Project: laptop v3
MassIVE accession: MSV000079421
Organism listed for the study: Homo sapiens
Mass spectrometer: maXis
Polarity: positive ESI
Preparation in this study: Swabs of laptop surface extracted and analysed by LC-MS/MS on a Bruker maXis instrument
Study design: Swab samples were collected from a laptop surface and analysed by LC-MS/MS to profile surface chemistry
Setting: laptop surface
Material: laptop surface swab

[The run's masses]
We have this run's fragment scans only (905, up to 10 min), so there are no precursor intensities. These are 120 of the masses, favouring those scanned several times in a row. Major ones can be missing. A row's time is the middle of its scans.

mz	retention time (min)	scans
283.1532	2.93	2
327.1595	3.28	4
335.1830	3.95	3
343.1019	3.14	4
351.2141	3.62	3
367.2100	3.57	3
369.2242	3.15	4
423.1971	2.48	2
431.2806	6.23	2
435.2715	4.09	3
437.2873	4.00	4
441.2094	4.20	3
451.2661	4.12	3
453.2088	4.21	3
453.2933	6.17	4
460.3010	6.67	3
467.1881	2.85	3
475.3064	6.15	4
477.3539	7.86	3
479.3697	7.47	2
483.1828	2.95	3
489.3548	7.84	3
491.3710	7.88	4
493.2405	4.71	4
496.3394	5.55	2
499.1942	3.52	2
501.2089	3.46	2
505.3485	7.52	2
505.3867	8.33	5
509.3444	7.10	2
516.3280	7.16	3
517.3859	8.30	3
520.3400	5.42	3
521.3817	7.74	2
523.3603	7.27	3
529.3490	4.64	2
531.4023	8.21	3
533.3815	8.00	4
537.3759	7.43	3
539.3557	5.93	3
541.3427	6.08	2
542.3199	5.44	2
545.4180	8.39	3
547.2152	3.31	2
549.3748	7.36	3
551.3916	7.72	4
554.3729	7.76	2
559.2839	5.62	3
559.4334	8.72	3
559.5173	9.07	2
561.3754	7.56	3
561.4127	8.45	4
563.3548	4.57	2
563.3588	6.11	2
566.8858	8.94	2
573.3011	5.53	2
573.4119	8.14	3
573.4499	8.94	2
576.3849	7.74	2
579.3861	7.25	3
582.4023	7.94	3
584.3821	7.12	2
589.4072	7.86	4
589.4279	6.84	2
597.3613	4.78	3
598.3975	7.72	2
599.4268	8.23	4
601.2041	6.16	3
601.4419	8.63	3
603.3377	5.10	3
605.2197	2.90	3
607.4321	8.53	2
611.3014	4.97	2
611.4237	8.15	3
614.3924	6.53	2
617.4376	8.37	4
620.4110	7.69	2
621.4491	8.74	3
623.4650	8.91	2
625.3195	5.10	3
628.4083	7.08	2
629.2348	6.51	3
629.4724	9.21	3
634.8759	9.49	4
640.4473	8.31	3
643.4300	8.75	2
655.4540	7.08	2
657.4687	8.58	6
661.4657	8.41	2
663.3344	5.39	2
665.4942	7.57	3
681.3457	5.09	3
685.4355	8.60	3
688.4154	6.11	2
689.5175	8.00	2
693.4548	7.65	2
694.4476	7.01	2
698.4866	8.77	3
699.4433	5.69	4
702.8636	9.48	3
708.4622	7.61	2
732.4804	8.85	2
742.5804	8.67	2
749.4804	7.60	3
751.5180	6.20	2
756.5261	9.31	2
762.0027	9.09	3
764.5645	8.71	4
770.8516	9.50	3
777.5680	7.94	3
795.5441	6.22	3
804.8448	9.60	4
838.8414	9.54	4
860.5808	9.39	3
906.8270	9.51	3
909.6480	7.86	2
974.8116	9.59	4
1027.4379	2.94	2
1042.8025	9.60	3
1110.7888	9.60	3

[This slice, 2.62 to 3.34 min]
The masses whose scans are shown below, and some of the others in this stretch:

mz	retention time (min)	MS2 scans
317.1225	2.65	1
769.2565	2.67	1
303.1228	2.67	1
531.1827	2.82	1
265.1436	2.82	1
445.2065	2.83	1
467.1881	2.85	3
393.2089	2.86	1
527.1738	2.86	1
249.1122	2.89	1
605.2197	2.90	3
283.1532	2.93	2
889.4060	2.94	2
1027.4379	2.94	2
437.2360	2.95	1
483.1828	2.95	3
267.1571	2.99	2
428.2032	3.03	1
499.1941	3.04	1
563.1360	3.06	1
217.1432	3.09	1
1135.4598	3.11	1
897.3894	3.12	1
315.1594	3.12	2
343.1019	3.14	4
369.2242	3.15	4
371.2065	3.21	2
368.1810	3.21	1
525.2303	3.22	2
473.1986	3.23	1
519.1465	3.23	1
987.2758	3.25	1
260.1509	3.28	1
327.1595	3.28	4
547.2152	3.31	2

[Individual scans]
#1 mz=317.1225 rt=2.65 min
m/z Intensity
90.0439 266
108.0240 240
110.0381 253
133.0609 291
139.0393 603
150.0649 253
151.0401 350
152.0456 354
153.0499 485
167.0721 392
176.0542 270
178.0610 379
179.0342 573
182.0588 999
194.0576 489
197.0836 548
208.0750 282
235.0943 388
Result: The ion is C14H21O8+. A better scan would help confirm this. Much of the strong signal is not assigned to this ion.

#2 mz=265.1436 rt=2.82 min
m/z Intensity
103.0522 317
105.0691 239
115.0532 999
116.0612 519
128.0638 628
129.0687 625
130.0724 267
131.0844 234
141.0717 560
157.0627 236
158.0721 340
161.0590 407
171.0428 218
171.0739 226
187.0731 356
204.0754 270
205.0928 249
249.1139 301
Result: Ion C15H21O4+, likely [M+H]+ of C15H20O4; structure open. Much of the strong signal is not assigned to this ion.

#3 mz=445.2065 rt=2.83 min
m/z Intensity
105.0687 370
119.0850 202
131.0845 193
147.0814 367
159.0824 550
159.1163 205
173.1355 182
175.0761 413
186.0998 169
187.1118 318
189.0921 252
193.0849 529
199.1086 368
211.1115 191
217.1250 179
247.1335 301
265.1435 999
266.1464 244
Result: [M+H]+ of C21H32O10; probably dihydrophaseic acid 4-O-glucoside, CC(C=CC1(O)C2(C)COC1(C)CC(OC1OC(CO)C(O)C(O)C1O)C2)=CC(=O)O or a near isomer.
Peaks:
  119.0850 C9H11+
  131.0845 C10H11+
  147.0814 C10H11O+
  159.1163 C12H15+
  175.0761 C11H11O2+
  187.1118 C13H15O+
  189.0921 C12H13O2+
  193.0849 C11H13O3+
  211.1115 C15H15O+
  247.1335 C15H19O3+
  265.1435 C15H21O4+

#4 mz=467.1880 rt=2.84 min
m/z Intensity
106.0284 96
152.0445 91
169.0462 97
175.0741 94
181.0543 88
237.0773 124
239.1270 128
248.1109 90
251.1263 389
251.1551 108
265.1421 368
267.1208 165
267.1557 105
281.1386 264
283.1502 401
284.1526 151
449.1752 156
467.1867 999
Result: Elutes with scan 3, and together they fit one molecule, C21H32O10, as [M+H]+ there and [M+Na]+ here. That would make the ion C21H32NaO10+.
Peaks:
  169.0462 C6H10NaO4+
  175.0741 C11H11O2+
  239.1270 C13H19O4+
  267.1208 C12H20NaO5+
  267.1557 C13H24NaO4+
  281.1386 C15H21O5+
  283.1502 C13H24NaO5+
  449.1752 C21H30NaO9+ (H2O lost)
  467.1867 C21H32NaO10+ precursor

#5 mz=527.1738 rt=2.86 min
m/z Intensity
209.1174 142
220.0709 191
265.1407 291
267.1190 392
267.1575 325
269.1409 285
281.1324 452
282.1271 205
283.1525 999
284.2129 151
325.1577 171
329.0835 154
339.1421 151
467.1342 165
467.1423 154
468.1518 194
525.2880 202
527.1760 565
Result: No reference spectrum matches. No confident formula.

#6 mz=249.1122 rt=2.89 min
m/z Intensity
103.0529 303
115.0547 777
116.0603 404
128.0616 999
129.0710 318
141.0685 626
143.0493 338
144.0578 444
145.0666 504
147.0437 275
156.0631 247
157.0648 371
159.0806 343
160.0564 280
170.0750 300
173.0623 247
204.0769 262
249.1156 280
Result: The ion is C14H17O4+. A better scan would help confirm this.

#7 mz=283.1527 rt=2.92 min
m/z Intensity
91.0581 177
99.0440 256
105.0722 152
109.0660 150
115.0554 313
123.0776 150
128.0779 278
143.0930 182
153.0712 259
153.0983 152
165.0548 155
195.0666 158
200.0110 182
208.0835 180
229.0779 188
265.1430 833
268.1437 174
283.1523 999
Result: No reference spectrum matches. No confident formula. Precursor loses H2O to 265.1430.

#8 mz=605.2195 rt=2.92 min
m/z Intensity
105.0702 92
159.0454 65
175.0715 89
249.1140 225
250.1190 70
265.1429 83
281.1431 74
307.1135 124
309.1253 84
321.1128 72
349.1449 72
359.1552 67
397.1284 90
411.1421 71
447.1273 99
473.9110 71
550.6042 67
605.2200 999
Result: Best ion formula, uncertain: C28H38NaO13+.

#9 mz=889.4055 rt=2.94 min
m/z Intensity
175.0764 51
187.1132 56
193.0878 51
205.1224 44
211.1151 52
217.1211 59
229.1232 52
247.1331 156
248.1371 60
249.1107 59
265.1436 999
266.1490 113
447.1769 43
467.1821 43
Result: Tentatively dihydrophaseic acid 4-O-glucoside, CC(C=CC1(O)C2(C)COC1(C)CC(OC1OC(CO)C(O)C(O)C1O)C2)=CC(=O)O or a related isomer (C21H32O10, [2M+H]+). This ion alone may not settle the call.
Peaks:
  175.0764 C11H11O2+
  205.1224 C13H17O2+
  217.1211 C14H17O2+
  229.1232 C15H17O2+
  247.1331 C15H19O3+
  249.1107 C14H17O4+
  265.1436 C15H21O4+
  447.1769 C34H23O+

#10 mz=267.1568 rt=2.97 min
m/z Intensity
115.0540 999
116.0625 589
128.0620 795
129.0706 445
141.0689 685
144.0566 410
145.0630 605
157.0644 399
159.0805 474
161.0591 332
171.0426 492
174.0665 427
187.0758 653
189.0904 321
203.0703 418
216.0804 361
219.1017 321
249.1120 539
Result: Best ion formula, uncertain: C13H24NaO4+. A better scan would help confirm this.

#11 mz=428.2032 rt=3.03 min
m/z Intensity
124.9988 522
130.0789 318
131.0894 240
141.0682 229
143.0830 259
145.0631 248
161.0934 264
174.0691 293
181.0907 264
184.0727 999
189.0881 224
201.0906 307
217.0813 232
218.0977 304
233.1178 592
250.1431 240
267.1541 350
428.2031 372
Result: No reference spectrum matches. No confident formula.

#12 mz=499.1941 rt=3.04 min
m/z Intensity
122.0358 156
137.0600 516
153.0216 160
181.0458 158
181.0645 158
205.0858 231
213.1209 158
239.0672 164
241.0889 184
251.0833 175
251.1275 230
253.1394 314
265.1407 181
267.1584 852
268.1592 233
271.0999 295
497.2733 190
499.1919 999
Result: Best ion formula, uncertain: C25H32NaO9+. This ion alone may not settle the call.
Peaks:
  122.0358 C7H6O2+•
  137.0600 C8H9O2+
  181.0645 C13H9O+
  205.0858 C12H13O3+
  239.0672 C13H12NaO3+
  251.1275 C14H19O4+
  253.1394 C12H22NaO4+
  265.1407 C13H22NaO4+
  267.1584 C15H23O4+
  499.1919 C25H32NaO9+ precursor

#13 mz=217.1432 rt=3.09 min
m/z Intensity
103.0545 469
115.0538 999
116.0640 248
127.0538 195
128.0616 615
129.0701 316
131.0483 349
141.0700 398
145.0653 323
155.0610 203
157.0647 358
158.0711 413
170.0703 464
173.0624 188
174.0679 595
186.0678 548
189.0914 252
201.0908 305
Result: Best ion formula, uncertain: C11H21O4+. Much of the strong signal is not assigned to this ion.

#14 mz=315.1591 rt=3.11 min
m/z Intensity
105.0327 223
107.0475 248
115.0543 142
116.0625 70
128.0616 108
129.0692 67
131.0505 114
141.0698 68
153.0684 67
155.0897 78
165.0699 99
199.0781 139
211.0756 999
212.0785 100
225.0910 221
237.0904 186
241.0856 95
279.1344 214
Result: Ion C19H23O4+, likely [M+H]+ of C19H22O4; structure open.
Peaks:
  105.0327 C7H5O+
  115.0543 C9H7+
  128.0616 C10H8+•
  129.0692 C10H9+
  141.0698 C11H9+
  165.0699 C13H9+
  211.0756 C14H11O2+
  225.0910 C15H13O2+ (C4H10O2 lost)
  237.0904 C16H13O2+
  241.0856 C15H13O3+ (C4H10O lost)
Structure candidates for C19H22O4 [M+H]+, most likely first:
  Oc1ccc2cc1Oc1ccc(cc1)CCC(O)CC(O)CC2, p=0.16
  Oc1ccc2cc1-c1cc(ccc1O)CCC(O)CC(O)CC2, p=0.03
  not listed, p=0.81

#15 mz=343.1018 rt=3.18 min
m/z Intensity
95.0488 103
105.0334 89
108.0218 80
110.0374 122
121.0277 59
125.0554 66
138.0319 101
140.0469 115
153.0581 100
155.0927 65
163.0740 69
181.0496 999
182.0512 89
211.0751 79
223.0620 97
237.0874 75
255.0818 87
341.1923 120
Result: Best ion formula, uncertain: C15H19O9+.
Peaks:
  95.0488 C6H7O+
  105.0334 C7H5O+
  121.0277 C7H5O2+
  138.0319 C7H6O3+•
  140.0469 C7H8O3+•
  181.0496 C9H9O4+
  211.0751 C14H11O2+

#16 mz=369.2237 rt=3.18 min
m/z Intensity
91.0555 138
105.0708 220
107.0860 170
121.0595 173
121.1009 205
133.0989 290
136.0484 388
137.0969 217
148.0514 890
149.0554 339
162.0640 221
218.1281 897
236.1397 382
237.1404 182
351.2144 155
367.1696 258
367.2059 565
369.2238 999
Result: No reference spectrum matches. No confident formula. Precursor loses H2O to 351.2144. Fragments with one fitting formula: 137.0969 C9H13O+, 121.1009 C9H13+, 107.0860 C8H11+, 105.0708 C8H9+.

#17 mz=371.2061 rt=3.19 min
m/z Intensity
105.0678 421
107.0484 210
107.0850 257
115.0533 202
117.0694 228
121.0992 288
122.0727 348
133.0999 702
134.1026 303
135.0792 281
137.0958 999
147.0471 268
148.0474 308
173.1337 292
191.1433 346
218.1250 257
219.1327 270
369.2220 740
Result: Best ion formula, uncertain: C19H31O7+. Much of the strong signal is not assigned to this ion.

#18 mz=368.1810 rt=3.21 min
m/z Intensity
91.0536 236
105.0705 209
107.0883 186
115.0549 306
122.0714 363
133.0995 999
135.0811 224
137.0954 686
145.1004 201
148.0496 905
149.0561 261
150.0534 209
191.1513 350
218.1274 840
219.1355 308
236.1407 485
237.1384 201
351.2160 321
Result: Ion C17H26N3O6+, likely [M+H]+ of C17H25N3O6; structure open. A better scan would help confirm this.
Peaks:
  91.0536 C7H7+
  105.0705 C8H9+
  115.0549 C9H7+
  122.0714 C6H8N3+
  135.0811 C9H11O+
  137.0954 C9H13O+
  145.1004 C11H13+
  148.0496 C7H6N3O+
  149.0561 C4H9N2O4+
  218.1274 C12H16N3O+
  219.1355 C12H17N3O+•
  237.1384 C16H17N2+

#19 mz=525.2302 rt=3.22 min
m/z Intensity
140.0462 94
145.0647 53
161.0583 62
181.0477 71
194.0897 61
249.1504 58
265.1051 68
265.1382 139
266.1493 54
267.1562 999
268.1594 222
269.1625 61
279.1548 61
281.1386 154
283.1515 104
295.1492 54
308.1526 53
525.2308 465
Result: Best ion formula, uncertain: C26H37O11+. A better scan would help confirm this. Much of the strong signal is not assigned to this ion.

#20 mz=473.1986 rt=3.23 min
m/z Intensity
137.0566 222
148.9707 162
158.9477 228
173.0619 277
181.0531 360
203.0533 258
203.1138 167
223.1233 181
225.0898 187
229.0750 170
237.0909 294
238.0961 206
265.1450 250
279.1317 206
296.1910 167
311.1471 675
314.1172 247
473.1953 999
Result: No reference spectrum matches. No confident formula. Precursor loses C6H10O5 to 311.1471.

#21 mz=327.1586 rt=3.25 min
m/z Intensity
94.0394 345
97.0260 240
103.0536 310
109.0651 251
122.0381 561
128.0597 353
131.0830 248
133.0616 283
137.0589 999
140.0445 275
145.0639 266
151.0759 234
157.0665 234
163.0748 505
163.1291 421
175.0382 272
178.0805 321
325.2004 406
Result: The ion is C20H23O4+. Much of the strong signal is not assigned to this ion.

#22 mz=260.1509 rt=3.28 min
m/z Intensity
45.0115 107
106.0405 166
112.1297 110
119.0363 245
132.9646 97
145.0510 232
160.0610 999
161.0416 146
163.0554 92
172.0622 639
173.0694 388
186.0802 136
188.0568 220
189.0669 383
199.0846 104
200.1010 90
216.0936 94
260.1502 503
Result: Likely 1,N6-Hydroxy-epoxyoctenal-adenine, CCCCCC(O)c1cnc2c3[nH]cnc3ncn12 (C13H17N5O, [M+H]+).
Peaks:
  106.0405 C5H4N3+
  119.0363 C7H5NO+•
  145.0510 C7H5N4+
  160.0610 C7H6N5+ (*c1cnc2c3[nH]cnc3ncn12)
  172.0622 C8H6N5+ (C5H12O lost)
  173.0694 C8H7N5+•
  188.0568 C8H6N5O+ (*C(O)c1cnc2c3[nH]cnc3ncn12)
  199.0846 C10H9N5+•
  260.1502 C13H18N5O+ precursor
Structure candidates for C13H17N5O [M+H]+, most likely first:
  1,N6-Hydroxy-epoxyoctenal-adenine, CCCCCC(O)c1cnc2c3[nH]cnc3ncn12, p=0.72
  not listed, p=0.28

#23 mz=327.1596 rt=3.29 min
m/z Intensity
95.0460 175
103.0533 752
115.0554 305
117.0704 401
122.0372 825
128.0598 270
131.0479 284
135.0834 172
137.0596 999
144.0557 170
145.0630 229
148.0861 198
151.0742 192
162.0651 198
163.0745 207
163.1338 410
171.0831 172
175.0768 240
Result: The ion is C20H23O4+. A better scan would help confirm this.

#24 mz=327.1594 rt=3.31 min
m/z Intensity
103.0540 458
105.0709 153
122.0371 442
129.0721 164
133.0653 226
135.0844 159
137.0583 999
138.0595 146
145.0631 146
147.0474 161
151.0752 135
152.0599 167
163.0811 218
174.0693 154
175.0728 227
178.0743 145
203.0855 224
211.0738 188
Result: The ion is C20H23O4+. A better scan would help confirm this.

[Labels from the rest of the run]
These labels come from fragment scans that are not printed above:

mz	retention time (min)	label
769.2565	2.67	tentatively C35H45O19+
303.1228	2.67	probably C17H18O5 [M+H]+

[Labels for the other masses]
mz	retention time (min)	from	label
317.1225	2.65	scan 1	probably C14H21O8+ (the spectrum may be mixed)
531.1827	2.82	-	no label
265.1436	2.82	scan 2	probably C15H20O4 [M+H]+ (the spectrum may be mixed)
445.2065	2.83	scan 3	likely dihydrophaseic acid 4-O-glucoside or an isomer, C21H32O10 [M+H]+
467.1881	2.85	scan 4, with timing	probably [M+Na]+ of the molecule that gives 445.2065 (likely dihydrophaseic acid 4-O-glucoside or an isomer)
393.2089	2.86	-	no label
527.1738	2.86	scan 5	no label
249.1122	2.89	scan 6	probably C14H17O4+
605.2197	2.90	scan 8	tentatively C28H38NaO13+
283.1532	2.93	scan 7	no label
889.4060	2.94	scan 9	tentatively dihydrophaseic acid 4-O-glucoside or an isomer, C21H32O10 [2M+H]+
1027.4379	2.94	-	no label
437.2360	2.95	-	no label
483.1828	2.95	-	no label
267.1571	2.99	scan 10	tentatively C13H24NaO4+
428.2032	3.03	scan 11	no label
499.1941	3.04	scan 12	tentatively C25H32NaO9+
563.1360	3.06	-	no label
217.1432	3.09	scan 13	tentatively C11H21O4+ (the spectrum may be mixed)
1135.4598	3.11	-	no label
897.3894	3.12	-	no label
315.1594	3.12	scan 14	probably C19H22O4 [M+H]+
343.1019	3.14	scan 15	tentatively C15H19O9+
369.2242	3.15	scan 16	no label
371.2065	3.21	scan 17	tentatively C19H31O7+ (the spectrum may be mixed)
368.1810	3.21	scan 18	probably C17H25N3O6 [M+H]+
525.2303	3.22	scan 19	tentatively C26H37O11+ (the spectrum may be mixed)
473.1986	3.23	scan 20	no label
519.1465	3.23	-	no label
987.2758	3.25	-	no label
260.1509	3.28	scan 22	likely 1,N6-Hydroxy-epoxyoctenal-adenine, C13H17N5O [M+H]+
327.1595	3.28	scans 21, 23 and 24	probably C20H23O4+ (the spectrum may be mixed)
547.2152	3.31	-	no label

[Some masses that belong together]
- At 2.83 min, 2 masses probably come from one molecule, likely dihydrophaseic acid 4-O-glucoside or an isomer (C21H32O10): 445.2065 [M+H]+ and 467.1881 [M+Na]+.